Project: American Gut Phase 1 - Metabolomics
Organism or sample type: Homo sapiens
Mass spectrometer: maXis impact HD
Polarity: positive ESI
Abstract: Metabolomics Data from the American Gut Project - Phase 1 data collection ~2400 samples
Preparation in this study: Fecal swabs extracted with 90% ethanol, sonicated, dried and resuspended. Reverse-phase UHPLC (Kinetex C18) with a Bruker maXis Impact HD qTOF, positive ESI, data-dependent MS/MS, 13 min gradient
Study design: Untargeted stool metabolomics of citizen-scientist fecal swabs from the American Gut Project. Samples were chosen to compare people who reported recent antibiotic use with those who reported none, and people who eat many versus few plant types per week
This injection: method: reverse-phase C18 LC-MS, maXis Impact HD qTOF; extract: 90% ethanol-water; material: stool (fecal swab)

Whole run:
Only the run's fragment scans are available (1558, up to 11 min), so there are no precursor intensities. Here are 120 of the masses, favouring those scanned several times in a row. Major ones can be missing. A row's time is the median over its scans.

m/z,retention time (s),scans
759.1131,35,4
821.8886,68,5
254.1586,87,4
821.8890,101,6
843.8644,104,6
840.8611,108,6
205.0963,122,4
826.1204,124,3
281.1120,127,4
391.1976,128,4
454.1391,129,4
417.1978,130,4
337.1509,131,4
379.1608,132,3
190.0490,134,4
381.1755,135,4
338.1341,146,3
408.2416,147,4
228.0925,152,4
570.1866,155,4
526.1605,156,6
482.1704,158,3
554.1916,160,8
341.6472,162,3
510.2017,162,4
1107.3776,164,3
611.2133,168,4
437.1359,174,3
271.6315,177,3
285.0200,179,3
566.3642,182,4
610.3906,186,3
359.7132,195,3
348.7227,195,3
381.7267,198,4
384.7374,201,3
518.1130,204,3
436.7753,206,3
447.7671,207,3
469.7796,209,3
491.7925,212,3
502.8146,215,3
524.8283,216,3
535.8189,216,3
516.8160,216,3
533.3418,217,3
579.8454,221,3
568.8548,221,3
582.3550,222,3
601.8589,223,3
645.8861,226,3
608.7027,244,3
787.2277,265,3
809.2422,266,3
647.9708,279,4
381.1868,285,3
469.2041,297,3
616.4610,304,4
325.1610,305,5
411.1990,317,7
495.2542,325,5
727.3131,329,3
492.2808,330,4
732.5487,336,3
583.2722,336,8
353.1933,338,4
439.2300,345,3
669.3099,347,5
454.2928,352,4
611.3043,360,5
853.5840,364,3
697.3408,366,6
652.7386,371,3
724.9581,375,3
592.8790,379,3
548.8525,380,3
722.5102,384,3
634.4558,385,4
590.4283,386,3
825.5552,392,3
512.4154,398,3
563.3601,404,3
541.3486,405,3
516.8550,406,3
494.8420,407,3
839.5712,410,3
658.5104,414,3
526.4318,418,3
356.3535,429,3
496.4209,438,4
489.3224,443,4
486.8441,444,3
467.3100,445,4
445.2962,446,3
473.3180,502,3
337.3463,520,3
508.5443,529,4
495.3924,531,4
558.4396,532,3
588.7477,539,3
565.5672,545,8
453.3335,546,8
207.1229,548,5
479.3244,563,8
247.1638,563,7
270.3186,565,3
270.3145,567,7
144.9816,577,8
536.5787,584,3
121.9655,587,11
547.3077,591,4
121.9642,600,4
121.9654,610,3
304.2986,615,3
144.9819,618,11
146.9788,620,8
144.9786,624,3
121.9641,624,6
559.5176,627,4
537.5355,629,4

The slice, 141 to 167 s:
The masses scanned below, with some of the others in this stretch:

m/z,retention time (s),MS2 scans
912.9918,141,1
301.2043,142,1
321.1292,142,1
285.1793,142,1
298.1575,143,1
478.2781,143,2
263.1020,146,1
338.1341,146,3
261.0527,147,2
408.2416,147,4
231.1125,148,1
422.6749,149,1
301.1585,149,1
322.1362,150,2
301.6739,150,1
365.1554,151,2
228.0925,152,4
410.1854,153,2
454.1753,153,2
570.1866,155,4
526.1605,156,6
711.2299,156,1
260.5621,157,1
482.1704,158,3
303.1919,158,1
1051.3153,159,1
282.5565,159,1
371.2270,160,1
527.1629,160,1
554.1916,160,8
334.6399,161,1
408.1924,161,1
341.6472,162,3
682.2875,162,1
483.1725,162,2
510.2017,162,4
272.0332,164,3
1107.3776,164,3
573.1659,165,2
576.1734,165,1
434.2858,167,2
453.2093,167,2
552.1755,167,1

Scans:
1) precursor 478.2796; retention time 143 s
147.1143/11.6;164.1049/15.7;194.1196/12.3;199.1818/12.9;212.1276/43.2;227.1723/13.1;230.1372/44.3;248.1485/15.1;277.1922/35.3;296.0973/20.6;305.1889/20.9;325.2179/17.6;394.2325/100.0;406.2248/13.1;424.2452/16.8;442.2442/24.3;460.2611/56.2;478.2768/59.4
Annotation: Ion formula probably C26H40NO7+.

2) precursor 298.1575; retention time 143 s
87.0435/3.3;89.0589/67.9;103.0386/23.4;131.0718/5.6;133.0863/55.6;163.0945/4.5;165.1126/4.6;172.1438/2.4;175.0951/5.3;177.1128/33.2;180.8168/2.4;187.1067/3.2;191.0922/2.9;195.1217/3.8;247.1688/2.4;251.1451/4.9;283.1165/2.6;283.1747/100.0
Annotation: Small ions: 89.0589 C4H9O2+. Possible markers: 89.0589 (polyethylene glycol unit).

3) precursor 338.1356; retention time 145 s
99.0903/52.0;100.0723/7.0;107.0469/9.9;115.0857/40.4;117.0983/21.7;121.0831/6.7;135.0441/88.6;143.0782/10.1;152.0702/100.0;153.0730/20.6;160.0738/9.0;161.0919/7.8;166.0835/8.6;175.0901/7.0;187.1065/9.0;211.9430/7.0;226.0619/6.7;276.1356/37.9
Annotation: Ion formula probably C15H20N3O6+. A better scan would help confirm this.
Fragment ions: 187.1065: C8H15N2O3+; 161.0919: C6H13N2O3+; 152.0702: C8H10NO2+; 135.0441: C8H7O2+; 115.0857: C5H11N2O+

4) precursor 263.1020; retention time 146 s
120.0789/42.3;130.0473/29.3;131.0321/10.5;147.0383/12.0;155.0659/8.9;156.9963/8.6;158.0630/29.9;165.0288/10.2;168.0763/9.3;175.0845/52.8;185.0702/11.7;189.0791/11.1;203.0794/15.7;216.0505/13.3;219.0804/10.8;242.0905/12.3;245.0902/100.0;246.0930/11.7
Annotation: Ion formula probably C13H15N2O4+.

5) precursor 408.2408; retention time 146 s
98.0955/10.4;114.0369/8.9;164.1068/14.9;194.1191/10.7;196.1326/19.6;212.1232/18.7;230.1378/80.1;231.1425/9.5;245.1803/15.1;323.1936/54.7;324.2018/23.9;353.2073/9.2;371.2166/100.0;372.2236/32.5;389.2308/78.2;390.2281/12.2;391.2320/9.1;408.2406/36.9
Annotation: Precursor loses H2O to 390.2281. Small ions: 98.0955 C6H12N+.

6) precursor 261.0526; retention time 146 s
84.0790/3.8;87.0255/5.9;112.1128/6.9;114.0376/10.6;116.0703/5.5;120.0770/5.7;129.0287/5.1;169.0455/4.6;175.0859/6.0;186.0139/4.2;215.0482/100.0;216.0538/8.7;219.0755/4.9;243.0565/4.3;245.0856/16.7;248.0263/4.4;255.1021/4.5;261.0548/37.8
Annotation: Likely formula C9H12N2O5S ([M+H]+, ion C9H13N2O5S+). A better scan would help confirm this.
Chance of each structure for C9H12N2O5S [M+H]+: CC1(C)SC2C(C(=O)O)NC(=O)N2C1C(=O)O 0.24; something else 0.76
Fragment ions: 261.0548: precursor; 215.0482: C8H11N2O3S+ (CH2O2 lost); 129.0287: C4H5N2O3+; 116.0703: C5H10NO2+; 114.0376: C5H8NS+; 87.0255: C4H7S+

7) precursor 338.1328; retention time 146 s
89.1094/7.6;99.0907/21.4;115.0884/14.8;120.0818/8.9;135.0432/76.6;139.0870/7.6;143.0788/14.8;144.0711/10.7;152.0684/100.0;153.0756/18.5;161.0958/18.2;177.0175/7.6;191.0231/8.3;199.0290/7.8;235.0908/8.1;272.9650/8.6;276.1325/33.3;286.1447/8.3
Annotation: Likely formula C15H19N3O6 ([M+H]+, ion C15H20N3O6+). Class: Carboxylic acids and derivatives.
Fragment ions: 276.1325: C14H18N3O3+ (CH2O3 lost); 235.0908: C8H15N2O6+; 177.0175: C9H5O4+; 161.0958: C11H13O+; 153.0756: C5H13O5+; 139.0870: C7H11N2O+; 135.0432: C8H7O2+; 99.0907: C5H11N2+

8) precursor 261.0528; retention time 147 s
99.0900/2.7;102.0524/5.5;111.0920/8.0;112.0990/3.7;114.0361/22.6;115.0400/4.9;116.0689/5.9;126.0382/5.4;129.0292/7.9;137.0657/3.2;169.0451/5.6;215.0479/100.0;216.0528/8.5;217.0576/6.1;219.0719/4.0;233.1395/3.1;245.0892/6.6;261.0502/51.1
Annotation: Precursor loses CH2O2 to 215.0479. Small ions: 111.0920 C6H11N2+.

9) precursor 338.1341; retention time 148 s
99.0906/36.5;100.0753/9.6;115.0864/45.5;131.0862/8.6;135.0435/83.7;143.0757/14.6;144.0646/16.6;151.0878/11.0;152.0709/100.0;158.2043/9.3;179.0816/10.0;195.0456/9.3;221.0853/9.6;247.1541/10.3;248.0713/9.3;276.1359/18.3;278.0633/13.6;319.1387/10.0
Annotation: Ion formula probably C15H20N3O6+.
Fragment ions: 179.0816: C9H11N2O2+; 152.0709: C8H10NO2+; 144.0646: C6H10NO3+; 135.0435: C8H7O2+; 131.0862: C10H11+; 115.0864: C5H11N2O+; 100.0753: C5H10NO+; 99.0906: C5H11N2+

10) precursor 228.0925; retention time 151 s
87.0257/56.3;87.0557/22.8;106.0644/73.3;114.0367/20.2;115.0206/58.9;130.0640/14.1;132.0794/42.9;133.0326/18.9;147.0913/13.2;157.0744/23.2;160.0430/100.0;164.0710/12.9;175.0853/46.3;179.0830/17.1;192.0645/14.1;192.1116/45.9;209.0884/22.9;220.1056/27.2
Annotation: Small ions: 87.0557 C3H7N2O+.

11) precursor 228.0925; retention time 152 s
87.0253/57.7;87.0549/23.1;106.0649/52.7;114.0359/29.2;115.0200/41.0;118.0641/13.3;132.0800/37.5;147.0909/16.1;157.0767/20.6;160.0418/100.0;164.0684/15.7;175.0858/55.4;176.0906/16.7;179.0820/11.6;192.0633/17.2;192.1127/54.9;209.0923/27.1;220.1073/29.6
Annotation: Small ions: 87.0549 C3H7N2O+.

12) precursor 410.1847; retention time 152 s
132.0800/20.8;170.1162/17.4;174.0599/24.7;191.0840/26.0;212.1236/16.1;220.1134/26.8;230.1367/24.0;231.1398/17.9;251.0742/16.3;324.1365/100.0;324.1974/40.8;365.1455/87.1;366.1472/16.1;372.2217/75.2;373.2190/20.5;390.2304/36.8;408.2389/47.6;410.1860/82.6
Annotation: Small ions: 132.0800 C9H10N+.

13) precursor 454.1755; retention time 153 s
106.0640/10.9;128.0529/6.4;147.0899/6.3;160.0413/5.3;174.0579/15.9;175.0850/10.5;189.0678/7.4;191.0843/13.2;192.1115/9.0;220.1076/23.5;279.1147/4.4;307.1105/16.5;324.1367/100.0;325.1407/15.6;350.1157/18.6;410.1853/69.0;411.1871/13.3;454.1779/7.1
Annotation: Likely formula C19H27N5O6S ([M+H]+, ion C19H28N5O6S+).
Fragment ions: 454.1779: precursor; 410.1853: C18H28N5O4S+ (CO2 lost); 350.1157: C16H20N3O4S+; 324.1367: C15H22N3O3S+; 307.1105: C15H19N2O3S+; 279.1147: C14H19N2O2S+; 220.1076: C11H14N3O2+; 175.0850: C8H9N5+•; 174.0579: C7H12NO2S+; 128.0529: C6H10NS+; 106.0640: C7H8N+

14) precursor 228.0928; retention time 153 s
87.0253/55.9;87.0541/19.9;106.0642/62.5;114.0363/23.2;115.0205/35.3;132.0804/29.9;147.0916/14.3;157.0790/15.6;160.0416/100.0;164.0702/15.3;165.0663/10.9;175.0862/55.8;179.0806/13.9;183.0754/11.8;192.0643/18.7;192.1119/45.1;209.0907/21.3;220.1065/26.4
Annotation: Not annotated.

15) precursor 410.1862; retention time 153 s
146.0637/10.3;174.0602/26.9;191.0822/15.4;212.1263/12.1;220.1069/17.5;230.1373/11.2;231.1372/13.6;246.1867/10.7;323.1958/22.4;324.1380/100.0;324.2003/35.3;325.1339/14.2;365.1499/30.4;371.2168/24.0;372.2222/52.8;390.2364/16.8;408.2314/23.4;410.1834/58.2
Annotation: Ion formula probably C26H24N3O2+.

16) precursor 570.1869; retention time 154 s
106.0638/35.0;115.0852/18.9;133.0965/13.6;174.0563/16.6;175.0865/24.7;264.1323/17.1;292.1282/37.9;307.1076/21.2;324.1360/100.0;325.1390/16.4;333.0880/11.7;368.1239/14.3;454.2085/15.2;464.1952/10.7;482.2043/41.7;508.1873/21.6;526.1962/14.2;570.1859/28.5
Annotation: Ion formula probably C23H32N5O10S+.
Fragment ions: 570.1859: precursor; 526.1962: C22H32N5O8S+ (CO2 lost); 508.1873: C22H30N5O7S+ (CH2O3 lost); 482.2043: C21H32N5O6S+ (C2O4 lost); 324.1360: C15H22N3O3S+; 292.1282: C14H18N3O4+; 264.1323: C13H18N3O3+; 175.0865: C10H11N2O+; 133.0965: C5H13N2O2+

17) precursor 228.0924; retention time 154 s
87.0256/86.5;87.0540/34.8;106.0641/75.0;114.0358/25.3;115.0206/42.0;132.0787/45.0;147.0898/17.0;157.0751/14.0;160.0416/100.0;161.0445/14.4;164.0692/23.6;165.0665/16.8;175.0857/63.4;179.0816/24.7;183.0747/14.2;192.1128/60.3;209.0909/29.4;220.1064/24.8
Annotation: Not annotated.

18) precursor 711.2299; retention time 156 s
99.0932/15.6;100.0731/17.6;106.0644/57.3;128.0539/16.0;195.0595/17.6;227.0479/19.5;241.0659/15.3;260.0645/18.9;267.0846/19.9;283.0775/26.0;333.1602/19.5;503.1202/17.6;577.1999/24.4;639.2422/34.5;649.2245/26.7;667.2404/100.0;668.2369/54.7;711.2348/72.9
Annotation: Precursor loses CO2 to 667.2404. Small ions: 106.0644 C7H8N+.

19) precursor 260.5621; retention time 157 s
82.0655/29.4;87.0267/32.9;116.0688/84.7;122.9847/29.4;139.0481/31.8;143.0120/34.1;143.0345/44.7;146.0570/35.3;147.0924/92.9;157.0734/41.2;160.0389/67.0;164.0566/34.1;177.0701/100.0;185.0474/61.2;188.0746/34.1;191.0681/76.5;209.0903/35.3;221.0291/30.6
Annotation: Not annotated.

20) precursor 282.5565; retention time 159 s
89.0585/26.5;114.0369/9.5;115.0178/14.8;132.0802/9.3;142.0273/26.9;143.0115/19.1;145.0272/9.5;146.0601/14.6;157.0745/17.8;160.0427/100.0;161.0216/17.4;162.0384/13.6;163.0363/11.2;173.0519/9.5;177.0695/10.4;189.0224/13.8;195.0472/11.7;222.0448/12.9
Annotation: Not annotated.

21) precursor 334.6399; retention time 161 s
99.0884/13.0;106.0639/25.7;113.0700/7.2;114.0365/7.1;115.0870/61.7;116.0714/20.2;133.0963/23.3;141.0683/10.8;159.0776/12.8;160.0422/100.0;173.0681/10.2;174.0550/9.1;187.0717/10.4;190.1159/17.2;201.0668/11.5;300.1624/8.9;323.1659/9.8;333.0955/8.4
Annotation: Small ions: 133.0963 C5H13N2O2+, 115.0870 C5H11N2O+, 113.0700 C5H9N2O+.

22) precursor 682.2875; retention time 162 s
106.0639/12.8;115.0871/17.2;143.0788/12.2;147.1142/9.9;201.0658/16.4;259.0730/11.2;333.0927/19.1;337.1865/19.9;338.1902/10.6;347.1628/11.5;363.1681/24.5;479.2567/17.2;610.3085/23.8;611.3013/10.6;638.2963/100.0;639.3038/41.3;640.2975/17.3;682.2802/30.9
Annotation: Precursor loses CO2 to 638.2963. Small ions: 115.0871 C5H11N2O+.

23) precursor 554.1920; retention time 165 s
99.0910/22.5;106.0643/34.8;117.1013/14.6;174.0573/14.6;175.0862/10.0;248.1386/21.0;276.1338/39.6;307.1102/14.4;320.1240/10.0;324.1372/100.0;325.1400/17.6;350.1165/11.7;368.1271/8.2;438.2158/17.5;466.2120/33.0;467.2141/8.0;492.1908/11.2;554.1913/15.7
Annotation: Likely formula C23H31N5O9S ([M+H]+, ion C23H32N5O9S+). Class: Carboxylic acids and derivatives.
Chance of each structure for C23H31N5O9S [M+H]+: CCN(CCNC(=O)NC(C(=O)NC(C(=O)O)C1NC(C(=O)O)C(C)(C)S1)c1ccccc1)C(=O)C(=O)O 0.28; something else 0.72
Fragment ions: 554.1913: precursor; 492.1908: C22H30N5O6S+ (CH2O3 lost); 466.2120: C21H32N5O5S+ (C2O4 lost); 438.2158: C20H32N5O4S+; 368.1271: C16H22N3O5S+; 324.1372: C15H22N3O3S+; 307.1102: C15H19N2O3S+; 276.1338: C14H18N3O3+; 248.1386: C13H18N3O2+; 175.0862: C10H11N2O+; 174.0573: C7H12NO2S+; 117.1013: C5H13N2O+; 106.0643: C7H8N+; 99.0910: C5H11N2+

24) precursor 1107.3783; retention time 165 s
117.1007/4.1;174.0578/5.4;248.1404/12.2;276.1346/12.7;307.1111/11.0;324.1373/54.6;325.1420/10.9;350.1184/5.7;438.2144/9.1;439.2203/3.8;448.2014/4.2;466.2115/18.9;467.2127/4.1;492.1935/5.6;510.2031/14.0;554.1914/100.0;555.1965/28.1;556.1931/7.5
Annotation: Appears at about the same time as scan 23, and together they fit one molecule, C23H31N5O9S, as [M+H]+ there and [2M+H]+ here. So this ion is probably C46H63N10O18S2+.

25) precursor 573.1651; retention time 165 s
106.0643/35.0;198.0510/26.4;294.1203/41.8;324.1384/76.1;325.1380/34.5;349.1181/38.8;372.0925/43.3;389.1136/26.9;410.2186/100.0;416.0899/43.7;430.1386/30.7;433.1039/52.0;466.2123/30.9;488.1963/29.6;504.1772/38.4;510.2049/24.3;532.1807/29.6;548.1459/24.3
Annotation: Small ions: 106.0643 C7H8N+.

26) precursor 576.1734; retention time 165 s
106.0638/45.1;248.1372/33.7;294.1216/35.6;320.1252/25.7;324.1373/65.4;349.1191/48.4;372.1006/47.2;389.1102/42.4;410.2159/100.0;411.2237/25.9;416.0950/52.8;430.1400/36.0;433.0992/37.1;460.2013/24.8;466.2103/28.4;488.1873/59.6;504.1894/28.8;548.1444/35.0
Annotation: Likely formula C23H31N5O9S ([M+Na]+, ion C23H31N5NaO9S+). Another ion of the same compound would help confirm this.
Fragment ions: 548.1444: C21H27N5NaO9S+ (C2H4 lost); 248.1372: C11H19N3NaO2+

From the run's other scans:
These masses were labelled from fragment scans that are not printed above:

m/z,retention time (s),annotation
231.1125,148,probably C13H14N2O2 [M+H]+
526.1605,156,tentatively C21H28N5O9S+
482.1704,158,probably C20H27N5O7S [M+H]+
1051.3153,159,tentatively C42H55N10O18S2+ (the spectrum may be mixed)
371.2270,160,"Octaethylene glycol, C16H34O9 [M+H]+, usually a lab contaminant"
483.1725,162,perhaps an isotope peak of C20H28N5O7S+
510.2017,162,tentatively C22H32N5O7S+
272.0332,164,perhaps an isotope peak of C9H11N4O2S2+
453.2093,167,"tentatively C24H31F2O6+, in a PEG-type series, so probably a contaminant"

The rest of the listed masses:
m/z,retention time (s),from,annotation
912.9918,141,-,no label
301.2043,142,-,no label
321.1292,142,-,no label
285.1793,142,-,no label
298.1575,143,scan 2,no label
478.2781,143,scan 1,tentatively C26H40NO7+
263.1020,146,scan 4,tentatively C13H15N2O4+
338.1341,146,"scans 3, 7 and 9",probably C15H19N3O6 [M+H]+
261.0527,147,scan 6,probably C9H12N2O5S [M+H]+
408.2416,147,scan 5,no label
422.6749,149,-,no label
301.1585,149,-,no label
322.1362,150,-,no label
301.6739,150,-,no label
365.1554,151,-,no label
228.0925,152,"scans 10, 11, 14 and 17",no label
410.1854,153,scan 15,tentatively C26H24N3O2+
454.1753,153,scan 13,probably C19H27N5O6S [M+H]+
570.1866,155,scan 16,tentatively C23H32N5O10S+
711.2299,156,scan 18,no label
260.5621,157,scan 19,no label
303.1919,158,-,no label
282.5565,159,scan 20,no label
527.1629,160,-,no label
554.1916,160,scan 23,probably C23H31N5O9S [M+H]+
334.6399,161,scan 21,no label
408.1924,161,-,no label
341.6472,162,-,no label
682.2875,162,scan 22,no label
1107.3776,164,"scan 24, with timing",probably [2M+H]+ of the molecule that gives 554.1916 (C23H31N5O9S)
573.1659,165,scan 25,no label
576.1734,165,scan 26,probably C23H31N5O9S [M+Na]+
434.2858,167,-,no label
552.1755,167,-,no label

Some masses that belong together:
- At 160 s, 2 masses probably come from one molecule, C23H31N5O9S: 554.1916 [M+H]+ and 1107.3776 [2M+H]+.